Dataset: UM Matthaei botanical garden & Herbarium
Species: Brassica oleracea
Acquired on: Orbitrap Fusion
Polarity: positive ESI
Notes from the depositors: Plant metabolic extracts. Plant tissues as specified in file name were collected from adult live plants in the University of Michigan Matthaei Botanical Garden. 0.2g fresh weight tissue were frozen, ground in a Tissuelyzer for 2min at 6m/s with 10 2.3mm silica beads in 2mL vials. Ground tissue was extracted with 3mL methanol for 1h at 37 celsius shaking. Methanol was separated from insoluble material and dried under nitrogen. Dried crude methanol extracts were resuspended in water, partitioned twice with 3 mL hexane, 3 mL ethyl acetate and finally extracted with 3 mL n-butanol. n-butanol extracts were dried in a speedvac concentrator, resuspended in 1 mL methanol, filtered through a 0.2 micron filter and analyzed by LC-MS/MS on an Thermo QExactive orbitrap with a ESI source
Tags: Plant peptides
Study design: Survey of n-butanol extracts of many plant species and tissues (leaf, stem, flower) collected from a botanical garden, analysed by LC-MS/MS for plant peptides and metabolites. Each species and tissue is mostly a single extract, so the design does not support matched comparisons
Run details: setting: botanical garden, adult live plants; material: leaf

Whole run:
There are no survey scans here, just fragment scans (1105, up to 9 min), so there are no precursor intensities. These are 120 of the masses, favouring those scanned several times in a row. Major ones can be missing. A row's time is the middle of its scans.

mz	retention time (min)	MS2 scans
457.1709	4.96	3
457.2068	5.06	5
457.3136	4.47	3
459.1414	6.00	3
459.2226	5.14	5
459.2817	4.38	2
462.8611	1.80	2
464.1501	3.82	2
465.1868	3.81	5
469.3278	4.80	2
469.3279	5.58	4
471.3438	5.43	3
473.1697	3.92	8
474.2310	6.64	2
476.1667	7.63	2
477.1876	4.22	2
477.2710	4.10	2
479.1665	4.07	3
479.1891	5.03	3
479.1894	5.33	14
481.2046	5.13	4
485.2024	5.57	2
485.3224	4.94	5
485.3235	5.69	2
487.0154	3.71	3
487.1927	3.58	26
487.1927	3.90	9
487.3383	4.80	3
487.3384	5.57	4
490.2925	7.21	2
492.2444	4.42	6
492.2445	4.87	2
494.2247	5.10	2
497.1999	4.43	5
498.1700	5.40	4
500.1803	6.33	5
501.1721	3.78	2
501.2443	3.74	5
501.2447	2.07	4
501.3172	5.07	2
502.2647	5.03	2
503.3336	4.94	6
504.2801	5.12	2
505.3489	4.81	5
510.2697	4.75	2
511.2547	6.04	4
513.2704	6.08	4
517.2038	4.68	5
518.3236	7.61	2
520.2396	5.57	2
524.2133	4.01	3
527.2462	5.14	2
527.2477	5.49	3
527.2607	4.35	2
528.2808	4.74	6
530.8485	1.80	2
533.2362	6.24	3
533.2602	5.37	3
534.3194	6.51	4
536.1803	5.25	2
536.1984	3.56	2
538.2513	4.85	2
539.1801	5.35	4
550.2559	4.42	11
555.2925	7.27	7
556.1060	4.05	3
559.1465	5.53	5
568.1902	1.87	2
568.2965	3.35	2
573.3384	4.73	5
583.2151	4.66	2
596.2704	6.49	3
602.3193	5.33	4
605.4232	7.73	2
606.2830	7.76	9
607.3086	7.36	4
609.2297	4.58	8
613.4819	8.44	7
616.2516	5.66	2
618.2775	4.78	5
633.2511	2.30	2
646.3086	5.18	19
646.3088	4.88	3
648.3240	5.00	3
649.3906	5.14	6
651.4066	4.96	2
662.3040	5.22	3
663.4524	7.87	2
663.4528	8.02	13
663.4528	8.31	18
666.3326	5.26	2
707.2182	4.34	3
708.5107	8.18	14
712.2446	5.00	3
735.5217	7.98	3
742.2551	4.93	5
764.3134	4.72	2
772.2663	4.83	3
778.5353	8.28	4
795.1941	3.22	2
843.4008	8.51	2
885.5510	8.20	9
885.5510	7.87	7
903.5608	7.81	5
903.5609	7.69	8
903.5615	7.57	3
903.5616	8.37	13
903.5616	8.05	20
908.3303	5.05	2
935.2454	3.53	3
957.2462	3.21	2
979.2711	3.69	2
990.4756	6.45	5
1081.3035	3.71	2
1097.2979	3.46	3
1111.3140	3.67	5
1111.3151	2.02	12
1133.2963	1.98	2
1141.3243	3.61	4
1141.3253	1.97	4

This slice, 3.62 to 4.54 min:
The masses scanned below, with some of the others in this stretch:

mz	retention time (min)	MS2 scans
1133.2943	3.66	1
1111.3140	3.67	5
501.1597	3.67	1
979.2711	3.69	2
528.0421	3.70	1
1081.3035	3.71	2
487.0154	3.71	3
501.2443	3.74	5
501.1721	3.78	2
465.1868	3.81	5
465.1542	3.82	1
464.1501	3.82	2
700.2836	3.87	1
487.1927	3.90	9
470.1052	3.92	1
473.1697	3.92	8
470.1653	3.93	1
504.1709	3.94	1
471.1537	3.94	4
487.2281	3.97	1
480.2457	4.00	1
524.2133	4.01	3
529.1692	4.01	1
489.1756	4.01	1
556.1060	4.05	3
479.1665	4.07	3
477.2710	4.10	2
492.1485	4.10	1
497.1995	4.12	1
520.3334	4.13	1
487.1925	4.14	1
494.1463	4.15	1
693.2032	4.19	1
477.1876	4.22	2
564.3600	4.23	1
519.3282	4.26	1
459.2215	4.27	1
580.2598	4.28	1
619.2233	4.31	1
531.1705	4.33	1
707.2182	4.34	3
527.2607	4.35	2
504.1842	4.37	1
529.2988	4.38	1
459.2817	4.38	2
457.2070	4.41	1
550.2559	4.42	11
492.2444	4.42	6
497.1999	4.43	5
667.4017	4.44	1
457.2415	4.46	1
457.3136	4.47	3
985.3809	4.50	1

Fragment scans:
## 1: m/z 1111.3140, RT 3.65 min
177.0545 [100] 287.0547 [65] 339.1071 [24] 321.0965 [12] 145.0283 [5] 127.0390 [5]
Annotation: COc1cc(C=CC(=O)OC2C(OC3C(Oc4c(-c5ccc(O)cc5)oc5cc(OC6OC(CO)C(OC7OC(CO)C(O)C(O)C7O)C(O)C6O)cc(O)c5c4=O)OC(CO)C(O)C3O)OC(CO)C(O)C2O)ccc1O or a close isomer (C49H58O29, [M+H]+). (p = 0.96). Class: Flavonoids.
Peak assignments: 127.0390 C6H7O3+; 145.0283 C9H5O2+; 177.0545 C10H9O3+; 287.0547 C15H11O6+; 321.0965 C16H17O7+; 339.1071 C16H19O8+

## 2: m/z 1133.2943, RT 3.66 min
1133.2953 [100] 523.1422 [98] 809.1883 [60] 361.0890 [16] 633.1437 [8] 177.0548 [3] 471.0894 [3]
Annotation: Comes out with scan 1, and together they fit one molecule, C49H58O29, as [M+H]+ there and [M+Na]+ here. The ion is then C49H58NaO29+.

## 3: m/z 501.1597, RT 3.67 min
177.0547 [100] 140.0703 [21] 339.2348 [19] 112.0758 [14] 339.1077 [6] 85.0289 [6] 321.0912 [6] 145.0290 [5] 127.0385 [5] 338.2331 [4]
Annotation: Ion C22H29O13+, likely [M+H]+ of C22H28O13; structure open. (p = 0.72).
Chance of each structure for C22H28O13 [M+H]+: 4-Methylumbelliferyl beta-cellobioside, Cc1cc(=O)oc2cc(OC3OC(CO)C(OC4OC(CO)C(O)C(O)C4O)C(O)C3O)ccc12, p=0.18; Cc1cc(=O)oc2cc(OC3OC(CO)C(O)C(O)C3OC3OC(CO)C(O)C(O)C3O)ccc12, p=0.04; not listed, p=0.78
Peak assignments: 85.0289 C4H5O2+; 127.0385 C6H7O3+; 145.0290 C9H5O2+; 177.0547 C10H9O3+; 339.1077 C16H19O8+

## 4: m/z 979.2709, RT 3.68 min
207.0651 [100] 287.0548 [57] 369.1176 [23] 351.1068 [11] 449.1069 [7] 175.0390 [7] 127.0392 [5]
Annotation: [M+H]+ of C44H50O25; a weak lead is COc1cc(C=CC(=O)OC2C(OC3C(Oc4c(-c5ccc(O)cc5)oc5cc(OC6OC(CO)C(O)C(O)C6O)cc(O)c5c4=O)OC(CO)C(O)C3O)OC(CO)C(O)C2O)cc(OC)c1O or something close to it. (p = 0.53). Class: Flavonoids.
Chance of each structure for C44H50O25 [M+H]+: COc1cc(C=CC(=O)OC2C(OC3C(Oc4c(-c5ccc(O)cc5)oc5cc(OC6OC(CO)C(O)C(O)C6O)cc(O)c5c4=O)OC(CO)C(O)C3O)OC(CO)C(O)C2O)cc(OC)c1O, p=0.11; COc1cc(C=CC(=O)OC2C(Oc3c(-c4ccc(O)cc4)oc4cc(OC5OC(CO)C(O)C(O)C5OC5OC(CO)C(O)C(O)C5O)cc(O)c4c3=O)OC(CO)C(O)C2O)cc(OC)c1O, p=0.10; COc1cc(C=CC(=O)OCC2OC(OC3C(Oc4c(-c5ccc(O)cc5)oc5cc(OC6OC(CO)C(O)C(O)C6O)cc(O)c5c4=O)OC(CO)C(O)C3O)C(O)C(O)C2O)cc(OC)c1O, p=0.04; not listed, p=0.75
Peak assignments: 127.0392 C6H7O3+; 175.0390 C10H7O3+; 207.0651 C11H11O4+; 287.0548 C15H11O6+; 351.1068 C17H19O8+; 369.1176 C17H21O9+; 449.1069 C21H21O11+

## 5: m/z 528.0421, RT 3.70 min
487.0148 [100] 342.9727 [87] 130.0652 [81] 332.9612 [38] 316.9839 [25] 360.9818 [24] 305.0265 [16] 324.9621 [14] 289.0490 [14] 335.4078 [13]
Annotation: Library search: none. No confident formula. Losses from the precursor: C8H13NO5 to 324.9621. Low-mass fragments fit 130.0652 C9H8N+.

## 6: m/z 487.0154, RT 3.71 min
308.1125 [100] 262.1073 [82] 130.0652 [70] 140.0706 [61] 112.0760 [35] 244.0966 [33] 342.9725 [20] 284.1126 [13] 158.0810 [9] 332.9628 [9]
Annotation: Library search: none. No confident formula. Low-mass fragments fit 130.0652 C9H8N+, 112.0760 C6H10NO+.

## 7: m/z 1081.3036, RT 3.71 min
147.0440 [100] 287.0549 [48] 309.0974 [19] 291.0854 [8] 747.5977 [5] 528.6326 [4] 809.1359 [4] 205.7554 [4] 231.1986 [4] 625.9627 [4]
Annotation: [M+H]+ of C48H56O28; a weak lead is O=C(C=Cc1ccc(O)cc1)OCC1OC(OC2C(OC3C(Oc4c(-c5ccc(O)cc5)oc5cc(OC6OC(CO)C(O)C(O)C6O)cc(O)c5c4=O)OC(CO)C(O)C3O)OC(CO)C(O)C2O)C(O)C(O)C1O or something close to it. (p = 0.52). Class: Flavonoids.
Chance of each structure for C48H56O28 [M+H]+: O=C(C=Cc1ccc(O)cc1)OCC1OC(OC2C(OC3C(Oc4c(-c5ccc(O)cc5)oc5cc(OC6OC(CO)C(O)C(O)C6O)cc(O)c5c4=O)OC(CO)C(O)C3O)OC(CO)C(O)C2O)C(O)C(O)C1O, p=0.14; O=C(C=Cc1ccc(O)cc1)OC1C(Oc2cc(O)c3c(=O)c(OC4OC(CO)C(O)C(O)C4OC4OC(CO)C(O)C(O)C4O)c(-c4ccc(O)cc4)oc3c2)OC(CO)C(O)C1OC1OC(CO)C(O)C(O)C1O (in silico), p=0.03; not listed, p=0.83
Peak assignments: 147.0440 C9H7O2+; 287.0549 C15H11O6+; 291.0854 C15H15O6+; 309.0974 C15H17O7+

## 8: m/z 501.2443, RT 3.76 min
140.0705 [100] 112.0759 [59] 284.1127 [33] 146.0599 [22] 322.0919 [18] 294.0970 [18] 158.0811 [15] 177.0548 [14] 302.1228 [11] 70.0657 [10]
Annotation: Tentative composition C23H37N2O10+. (p = 0.63).
Peak assignments: 70.0657 C4H8N+; 112.0759 C6H10NO+; 140.0705 C7H10NO2+; 146.0599 C9H8NO+; 158.0811 C7H12NO3+; 177.0548 C10H9O3+; 284.1127 C13H18NO6+; 294.0970 C14H16NO6+; 302.1228 C13H20NO7+

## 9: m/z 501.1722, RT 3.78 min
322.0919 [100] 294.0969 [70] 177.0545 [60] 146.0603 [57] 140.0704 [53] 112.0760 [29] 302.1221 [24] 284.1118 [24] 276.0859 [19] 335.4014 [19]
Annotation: Tentative composition C24H30NaO10+. This ion alone may not settle the call.

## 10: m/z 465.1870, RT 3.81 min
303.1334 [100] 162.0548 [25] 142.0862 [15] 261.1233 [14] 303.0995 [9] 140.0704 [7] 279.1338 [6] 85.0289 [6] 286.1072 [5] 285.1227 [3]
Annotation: Ion C22H29N2O9+, likely [M+H]+ of C22H28N2O9; structure open. This scan alone may not settle the call. (p = 0.87).
Peak assignments: 85.0289 C4H5O2+; 140.0704 C7H10NO2+; 142.0862 C7H12NO2+; 162.0548 C9H8NO2+; 261.1233 C14H17N2O3+; 279.1338 C14H19N2O4+; 286.1072 C16H16NO4+; 303.0995 C15H15N2O5+; 303.1334 C16H19N2O4+

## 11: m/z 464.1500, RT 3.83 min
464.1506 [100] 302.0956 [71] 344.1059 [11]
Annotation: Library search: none. Formula candidates: C21H26N3O7S+ 0.32.

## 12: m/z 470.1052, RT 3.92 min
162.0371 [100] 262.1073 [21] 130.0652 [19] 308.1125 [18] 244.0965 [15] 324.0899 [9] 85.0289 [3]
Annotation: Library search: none. Formula candidates: C21H21NNaO10+ 0.66; C19H24N3O7S2+ 0.09. The first would be C21H21NO10 as [M+Na]+. If C21H21NNaO10+: assigned ions: 308.1125 C15H18NO6+, 262.1073 C14H16NO4+, 244.0965 C14H14NO3+, 162.0371 C3H9NNaO5+, 130.0652 C9H8N+.

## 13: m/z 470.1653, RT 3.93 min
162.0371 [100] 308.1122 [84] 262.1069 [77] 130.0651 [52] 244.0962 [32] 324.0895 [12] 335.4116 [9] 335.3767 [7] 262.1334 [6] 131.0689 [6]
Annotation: Composition C21H28NO11+; not identified further. This scan alone may not settle the call. (p = 0.95).
Peak assignments: 244.0962 C14H14NO3+; 262.1069 C14H16NO4+; 308.1122 C15H18NO6+

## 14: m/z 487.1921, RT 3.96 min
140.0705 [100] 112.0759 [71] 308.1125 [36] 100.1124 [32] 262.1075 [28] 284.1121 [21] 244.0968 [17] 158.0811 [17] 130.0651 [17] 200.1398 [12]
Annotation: Tentative composition C21H31N2O11+. (p = 0.51).
Peak assignments: 100.1124 C6H14N+; 112.0759 C6H10NO+; 130.0651 C9H8N+; 140.0705 C7H10NO2+; 158.0811 C7H12NO3+; 244.0968 C14H14NO3+; 262.1075 C14H16NO4+; 284.1121 C13H18NO6+; 308.1125 C15H18NO6+

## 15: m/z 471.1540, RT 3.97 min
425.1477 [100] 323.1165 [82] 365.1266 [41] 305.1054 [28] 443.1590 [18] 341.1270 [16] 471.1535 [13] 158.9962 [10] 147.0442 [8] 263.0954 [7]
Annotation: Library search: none. Formula candidates: C18H31O12S+ 0.33; C19H27N4O8S+ 0.17. Losses from the precursor: CO to 443.1590, CH2O2 to 425.1477.

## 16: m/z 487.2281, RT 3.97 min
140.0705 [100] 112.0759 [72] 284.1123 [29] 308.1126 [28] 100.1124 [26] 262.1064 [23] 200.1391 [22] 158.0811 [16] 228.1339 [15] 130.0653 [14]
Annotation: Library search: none. No confident formula. Low-mass fragments fit 130.0653 C9H8N+, 112.0759 C6H10NO+, 100.1124 C6H14N+.

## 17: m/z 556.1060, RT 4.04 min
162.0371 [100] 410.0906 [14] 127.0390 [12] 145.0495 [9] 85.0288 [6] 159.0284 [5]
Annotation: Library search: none. Formula candidates: C30H22NO8S+ 0.58. The first would be C30H21NO8S as [M+H]+. If C30H22NO8S+: peaks explained: 162.0371 C9H8NS+, 159.0284 C6H7O5+, 145.0495 C6H9O4+, 127.0390 C6H7O3+, 85.0288 C4H5O2+.

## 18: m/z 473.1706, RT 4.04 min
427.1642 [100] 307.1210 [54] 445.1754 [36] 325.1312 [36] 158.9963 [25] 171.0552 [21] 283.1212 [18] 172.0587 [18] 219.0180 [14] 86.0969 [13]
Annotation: Likely metal adduct ion. (p = 0.50)

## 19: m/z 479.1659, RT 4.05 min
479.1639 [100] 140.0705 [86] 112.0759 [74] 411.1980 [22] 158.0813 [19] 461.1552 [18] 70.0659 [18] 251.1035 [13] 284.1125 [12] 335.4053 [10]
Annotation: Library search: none. Formula candidates: C22H27N2O10+ 0.78. The first would be C22H26N2O10 as [M+H]+. If C22H27N2O10+: fragments: 461.1552 C22H25N2O9+, 284.1125 C13H18NO6+, 251.1035 C12H15N2O4+, 158.0813 C7H12NO3+, 140.0705 C7H10NO2+, 112.0759 C6H10NO+, 70.0659 C4H8N+. Losses from the precursor: H2O to 461.1552.

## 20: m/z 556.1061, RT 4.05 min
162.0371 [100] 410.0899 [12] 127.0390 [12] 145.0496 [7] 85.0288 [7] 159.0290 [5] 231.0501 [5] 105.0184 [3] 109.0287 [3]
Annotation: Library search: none. Formula candidates: C30H22NO8S+ 0.58. The first would be C30H21NO8S as [M+H]+. If C30H22NO8S+: assigned product ions: 231.0501 C9H11O7+, 162.0371 C9H8NS+, 159.0290 C6H7O5+, 145.0496 C6H9O4+, 127.0390 C6H7O3+, 85.0288 C4H5O2+.

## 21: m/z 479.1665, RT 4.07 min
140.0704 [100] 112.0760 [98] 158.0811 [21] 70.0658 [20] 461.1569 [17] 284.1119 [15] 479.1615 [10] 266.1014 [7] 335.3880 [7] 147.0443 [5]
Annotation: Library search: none. Formula candidates: C22H27N2O10+ 0.72. If C22H27N2O10+: fragment formulas: 461.1569 C22H25N2O9+, 284.1119 C13H18NO6+, 266.1014 C13H16NO5+, 158.0811 C7H12NO3+, 147.0443 C9H7O2+, 140.0704 C7H10NO2+, 112.0760 C6H10NO+, 70.0658 C4H8N+. Losses from the precursor: H2O to 461.1569.

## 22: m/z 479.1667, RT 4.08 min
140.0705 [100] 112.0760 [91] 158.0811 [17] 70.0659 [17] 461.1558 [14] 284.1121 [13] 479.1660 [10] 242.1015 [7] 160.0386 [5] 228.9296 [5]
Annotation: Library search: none. Formula candidates: C22H27N2O10+ 0.67. The first would be C22H26N2O10 as [M+H]+. If C22H27N2O10+: peaks explained: 461.1558 C22H25N2O9+, 284.1121 C13H18NO6+, 242.1015 C11H16NO5+, 160.0386 C9H6NO2+, 158.0811 C7H12NO3+, 140.0705 C7H10NO2+, 112.0760 C6H10NO+, 70.0659 C4H8N+. Losses from the precursor: H2O to 461.1558.

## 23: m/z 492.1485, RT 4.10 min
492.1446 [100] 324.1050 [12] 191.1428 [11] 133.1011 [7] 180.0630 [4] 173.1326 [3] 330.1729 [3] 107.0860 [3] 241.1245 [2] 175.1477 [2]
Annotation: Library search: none. No confident formula. Low-mass fragments fit 173.1326 C13H17+, 133.1011 C10H13+, 107.0860 C8H11+.

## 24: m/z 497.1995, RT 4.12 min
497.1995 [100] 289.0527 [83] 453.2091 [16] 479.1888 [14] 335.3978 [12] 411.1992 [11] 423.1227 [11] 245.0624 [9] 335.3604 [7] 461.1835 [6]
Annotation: Ion C22H34NaO11+, likely [M+Na]+ of C22H34O11; structure open. (p = 0.93).
Peak assignments: 245.0624 C8H14NaO7+; 289.0527 C9H14NaO9+; 411.1992 C19H32NaO8+ (C3H2O3 lost); 453.2091 C21H34NaO9+ (CO2 lost); 479.1888 C22H32NaO10+ (H2O lost); 497.1995 precursor

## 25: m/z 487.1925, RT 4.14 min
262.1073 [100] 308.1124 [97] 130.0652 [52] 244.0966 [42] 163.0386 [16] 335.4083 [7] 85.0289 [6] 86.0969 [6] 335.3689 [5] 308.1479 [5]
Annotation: Ion C21H31N2O11+, likely [M+NH4]+ of C21H27NO11; structure open. (p = 0.97).
Peak assignments: 85.0289 C4H5O2+; 86.0969 C5H12N+; 130.0652 C9H8N+; 163.0386 C9H7O3+; 244.0966 C14H14NO3+; 262.1073 C14H16NO4+; 308.1124 C15H18NO6+

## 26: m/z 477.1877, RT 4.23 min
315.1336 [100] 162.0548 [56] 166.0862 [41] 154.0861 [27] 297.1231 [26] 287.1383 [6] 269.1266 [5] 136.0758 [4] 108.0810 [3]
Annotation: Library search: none. Formula candidates: C23H29N2O9+ 0.22; C24H33N2O4S2+ 0.11. Losses from the precursor: C6H10O5 to 315.1336, C6H12O6 to 297.1231.

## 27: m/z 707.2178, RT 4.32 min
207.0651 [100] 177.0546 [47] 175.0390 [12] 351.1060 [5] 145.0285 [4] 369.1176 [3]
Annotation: Composition C33H39O17+; not identified further. (p = 0.96).
Chance of each structure for C33H40O18 [M+H-H2O]+: 2-Feruloyl-1-sinapoylgentiobiose, COc1cc(C=CC(=O)OC2C(OC(=O)C=Cc3cc(OC)c(O)c(OC)c3)OC(COC3OC(CO)C(O)C(O)C3O)C(O)C2O)ccc1O, p=0.06; Arillanin A, COc1cc(C=CC(=O)OC2C(O)C(CO)OC2(CO)OC2OC(COC(=O)C=Cc3cc(OC)c(O)c(OC)c3)C(O)C(O)C2O)ccc1O, p=0.04; COc1cc(C=CC(=O)OC2C(O)C(CO)OC(OC3(CO)OC(COC(=O)C=Cc4cc(OC)c(O)c(OC)c4)C(O)C3O)C2O)ccc1O, p=0.03; not listed, p=0.87
Peak assignments: 145.0285 C9H5O2+; 175.0390 C10H7O3+; 177.0546 C10H9O3+; 207.0651 C11H11O4+; 351.1060 C17H19O8+

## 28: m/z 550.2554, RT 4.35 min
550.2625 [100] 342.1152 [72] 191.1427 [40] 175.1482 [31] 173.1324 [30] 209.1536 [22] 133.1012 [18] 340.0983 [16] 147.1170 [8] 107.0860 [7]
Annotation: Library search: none. No confident formula. Low-mass fragments fit 173.1324 C13H17+, 147.1170 C11H15+, 133.1012 C10H13+, 107.0860 C8H11+.

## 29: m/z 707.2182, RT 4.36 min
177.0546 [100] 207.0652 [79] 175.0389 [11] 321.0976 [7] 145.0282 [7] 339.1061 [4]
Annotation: Composition C33H39O17+; not identified further. (p = 0.96). Class: Cinnamic acids and derivatives.
Chance of each structure for C33H40O18 [M+H-H2O]+: 2-Feruloyl-1-sinapoylgentiobiose, COc1cc(C=CC(=O)OC2C(OC(=O)C=Cc3cc(OC)c(O)c(OC)c3)OC(COC3OC(CO)C(O)C(O)C3O)C(O)C2O)ccc1O, p=0.06; Arillanin A, COc1cc(C=CC(=O)OC2C(O)C(CO)OC2(CO)OC2OC(COC(=O)C=Cc3cc(OC)c(O)c(OC)c3)C(O)C(O)C2O)ccc1O, p=0.04; COc1cc(C=CC(=O)OC2C(O)C(CO)OC(OC3(CO)OC(COC(=O)C=Cc4cc(OC)c(O)c(OC)c4)C(O)C3O)C2O)ccc1O, p=0.03; not listed, p=0.87
Peak assignments: 145.0282 C9H5O2+; 175.0389 C10H7O3+; 177.0546 C10H9O3+; 207.0652 C11H11O4+; 321.0976 C16H17O7+; 339.1061 C16H19O8+

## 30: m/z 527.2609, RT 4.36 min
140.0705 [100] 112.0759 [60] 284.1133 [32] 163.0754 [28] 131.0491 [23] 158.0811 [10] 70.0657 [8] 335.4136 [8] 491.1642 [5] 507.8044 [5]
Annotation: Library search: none. Formula candidates: C25H39N2O10+ 0.10. Low-mass fragments fit 112.0759 C6H10NO+, 70.0657 C4H8N+.

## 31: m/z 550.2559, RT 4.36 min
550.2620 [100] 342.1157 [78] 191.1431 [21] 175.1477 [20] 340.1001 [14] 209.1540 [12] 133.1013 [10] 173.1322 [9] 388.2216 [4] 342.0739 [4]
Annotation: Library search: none. No confident formula. Low-mass fragments fit 173.1322 C13H17+, 133.1013 C10H13+.

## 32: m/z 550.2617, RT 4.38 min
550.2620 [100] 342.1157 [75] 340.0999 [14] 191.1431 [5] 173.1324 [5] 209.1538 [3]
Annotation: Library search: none. Formula candidates: C26H41NNaO10+ 0.47; C32H40NO5S+ 0.21. Low-mass fragments fit 173.1324 C13H17+.

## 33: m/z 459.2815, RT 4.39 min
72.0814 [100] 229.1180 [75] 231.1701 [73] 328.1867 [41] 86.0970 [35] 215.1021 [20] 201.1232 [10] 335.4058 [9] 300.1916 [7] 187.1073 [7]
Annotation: Ion C21H39N4O7+, likely [M+H]+ of C21H38N4O7; structure open. (p = 0.97).
Peak assignments: 72.0814 C4H10N+; 86.0970 C5H12N+; 187.1073 C8H15N2O3+; 201.1232 C9H17N2O3+; 215.1021 C9H15N2O4+; 229.1180 C10H17N2O4+; 231.1701 C11H23N2O3+; 300.1916 C14H26N3O4+; 328.1867 C15H26N3O5+

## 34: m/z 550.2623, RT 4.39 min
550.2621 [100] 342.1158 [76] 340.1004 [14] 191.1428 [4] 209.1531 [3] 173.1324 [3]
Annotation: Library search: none. Formula candidates: C26H41NNaO10+ 0.47; C32H40NO5S+ 0.13.

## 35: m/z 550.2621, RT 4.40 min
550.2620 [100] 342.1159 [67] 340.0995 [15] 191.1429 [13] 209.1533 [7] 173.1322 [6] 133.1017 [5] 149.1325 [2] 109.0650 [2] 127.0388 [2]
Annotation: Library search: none. Formula candidates: C32H40NO5S+ 0.45; C26H41NNaO10+ 0.09. Low-mass fragments fit 173.1322 C13H17+, 133.1017 C10H13+.

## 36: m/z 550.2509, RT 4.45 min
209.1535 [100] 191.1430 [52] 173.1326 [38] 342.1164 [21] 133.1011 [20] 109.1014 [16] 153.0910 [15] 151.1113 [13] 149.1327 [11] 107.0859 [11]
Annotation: Tentative composition C24H40NO13+. This scan alone may not settle the call. (p = 0.64).
Peak assignments: 107.0859 C8H11+; 109.1014 C8H13+; 133.1011 C10H13+; 149.1327 C11H17+; 151.1113 C10H15O+; 153.0910 C9H13O2+; 173.1326 C13H17+; 191.1430 C13H19O+; 209.1535 C13H21O2+

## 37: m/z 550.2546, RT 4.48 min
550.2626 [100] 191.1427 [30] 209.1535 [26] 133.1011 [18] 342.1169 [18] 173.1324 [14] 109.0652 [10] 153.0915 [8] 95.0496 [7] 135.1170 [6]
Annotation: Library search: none. No confident formula. Low-mass fragments fit 173.1324 C13H17+, 135.1170 C10H15+, 133.1011 C10H13+, 109.0652 C7H9O+, 95.0496 C6H7O+.

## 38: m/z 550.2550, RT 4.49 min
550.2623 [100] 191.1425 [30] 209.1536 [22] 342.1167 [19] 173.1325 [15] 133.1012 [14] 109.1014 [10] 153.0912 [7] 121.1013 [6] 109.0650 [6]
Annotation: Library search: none. No confident formula. Low-mass fragments fit 173.1325 C13H17+, 133.1012 C10H13+, 121.1013 C9H13+, 109.1014 C8H13+, 109.0650 C7H9O+.

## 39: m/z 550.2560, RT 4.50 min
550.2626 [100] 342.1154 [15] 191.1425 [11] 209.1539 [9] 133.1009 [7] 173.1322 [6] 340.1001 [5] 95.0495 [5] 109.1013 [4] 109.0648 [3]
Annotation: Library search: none. No confident formula. Low-mass fragments fit 173.1322 C13H17+, 133.1009 C10H13+, 109.1013 C8H13+, 95.0495 C6H7O+.

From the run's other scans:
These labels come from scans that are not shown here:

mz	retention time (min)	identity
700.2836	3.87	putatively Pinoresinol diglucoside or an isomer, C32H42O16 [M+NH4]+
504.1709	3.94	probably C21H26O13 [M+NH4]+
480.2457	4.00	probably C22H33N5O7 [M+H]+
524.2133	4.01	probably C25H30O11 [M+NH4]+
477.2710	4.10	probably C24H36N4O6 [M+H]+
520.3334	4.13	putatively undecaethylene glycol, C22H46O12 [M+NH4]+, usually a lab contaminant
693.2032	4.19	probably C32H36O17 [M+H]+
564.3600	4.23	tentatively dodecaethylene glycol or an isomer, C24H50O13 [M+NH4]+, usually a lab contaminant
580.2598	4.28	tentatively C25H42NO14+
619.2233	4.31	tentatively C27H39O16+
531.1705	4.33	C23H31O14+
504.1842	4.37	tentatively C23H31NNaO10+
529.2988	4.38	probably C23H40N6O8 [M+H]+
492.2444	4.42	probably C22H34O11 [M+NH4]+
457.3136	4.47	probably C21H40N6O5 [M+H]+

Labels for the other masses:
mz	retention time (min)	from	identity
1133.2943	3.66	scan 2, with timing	probably [M+Na]+ of the molecule that gives 1111.3140 (C49H58O29)
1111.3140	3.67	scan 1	COc1cc(C=CC(=O)OC2C(OC3C(Oc4c(-c5ccc(O)cc5)oc5cc(OC6OC(CO)C(OC7OC(CO)C(O)C(O)C7O)C(O)C6O)cc(O)c5c4=O)OC(CO)C(O)C3O)OC(CO)C(O)C2O)ccc1O or an isomer, C49H58O29 [M+H]+
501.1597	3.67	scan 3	probably C22H28O13 [M+H]+
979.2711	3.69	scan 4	tentatively COc1cc(C=CC(=O)OC2C(OC3C(Oc4c(-c5ccc(O)cc5)oc5cc(OC6OC(CO)C(O)C(O)C6O)cc(O)c5c4=O)OC(CO)C(O)C3O)OC(CO)C(O)C2O)cc(OC)c1O or an isomer, C44H50O25 [M+H]+
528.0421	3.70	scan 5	no label
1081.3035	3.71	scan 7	tentatively O=C(C=Cc1ccc(O)cc1)OCC1OC(OC2C(OC3C(Oc4c(-c5ccc(O)cc5)oc5cc(OC6OC(CO)C(O)C(O)C6O)cc(O)c5c4=O)OC(CO)C(O)C3O)OC(CO)C(O)C2O)C(O)C(O)C1O or an isomer, C48H56O28 [M+H]+
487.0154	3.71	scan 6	no label
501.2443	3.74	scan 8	tentatively C23H37N2O10+
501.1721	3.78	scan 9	tentatively C24H30NaO10+
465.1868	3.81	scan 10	probably C22H28N2O9 [M+H]+
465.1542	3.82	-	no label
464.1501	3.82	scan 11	no label
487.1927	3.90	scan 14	tentatively C21H31N2O11+
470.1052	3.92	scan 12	no label
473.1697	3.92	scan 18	probably a metal adduct ion
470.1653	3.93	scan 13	probably C21H28NO11+
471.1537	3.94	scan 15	no label
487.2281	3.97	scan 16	no label
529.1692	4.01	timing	probably [M+Na]+ of the molecule that gives 524.2133 (C25H30O11)
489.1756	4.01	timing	probably [M+H-H2O]+ of the molecule that gives 524.2133 (C25H30O11)
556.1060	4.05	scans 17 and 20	no label
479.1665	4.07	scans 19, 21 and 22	no label
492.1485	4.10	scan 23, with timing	probably [M+Na]+ of the molecule that gives 487.1925 (C21H27NO11)
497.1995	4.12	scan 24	probably C22H34O11 [M+Na]+
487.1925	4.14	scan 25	probably C21H27NO11 [M+NH4]+
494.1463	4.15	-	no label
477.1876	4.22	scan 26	no label
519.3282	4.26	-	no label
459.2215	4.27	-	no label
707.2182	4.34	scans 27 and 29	C33H39O17+
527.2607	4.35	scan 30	no label
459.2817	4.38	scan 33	probably C21H38N4O7 [M+H]+
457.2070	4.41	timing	probably [M+H-H2O]+ of the molecule that gives 492.2444 (C22H34O11)
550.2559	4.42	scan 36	tentatively C24H40NO13+
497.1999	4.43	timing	probably [M+Na]+ of the molecule that gives 492.2444 (C22H34O11)
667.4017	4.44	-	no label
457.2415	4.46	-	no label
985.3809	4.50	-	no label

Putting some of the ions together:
- At 3.67 min, 2 masses probably come from one molecule, COc1cc(C=CC(=O)OC2C(OC3C(Oc4c(-c5ccc(O)cc5)oc5cc(OC6OC(CO)C(OC7OC(CO)C(O)C(O)C7O)C(O)C6O)cc(O)c5c4=O)OC(CO)C(O)C3O)OC(CO)C(O)C2O)ccc1O or an isomer (C49H58O29): 1111.3140 [M+H]+ and 1133.2943 [M+Na]+.
- At 4.01 min, 3 masses probably come from one molecule, C25H30O11: 524.2133 [M+NH4]+, 529.1692 [M+Na]+ and 489.1756 [M+H-H2O]+.
- At 4.14 min, 2 masses probably come from one molecule, C21H27NO11: 487.1925 [M+NH4]+ and 492.1485 [M+Na]+.
- At 4.42 min, 3 masses probably come from one molecule, C22H34O11: 492.2444 [M+NH4]+, 497.1999 [M+Na]+ and 457.2070 [M+H-H2O]+.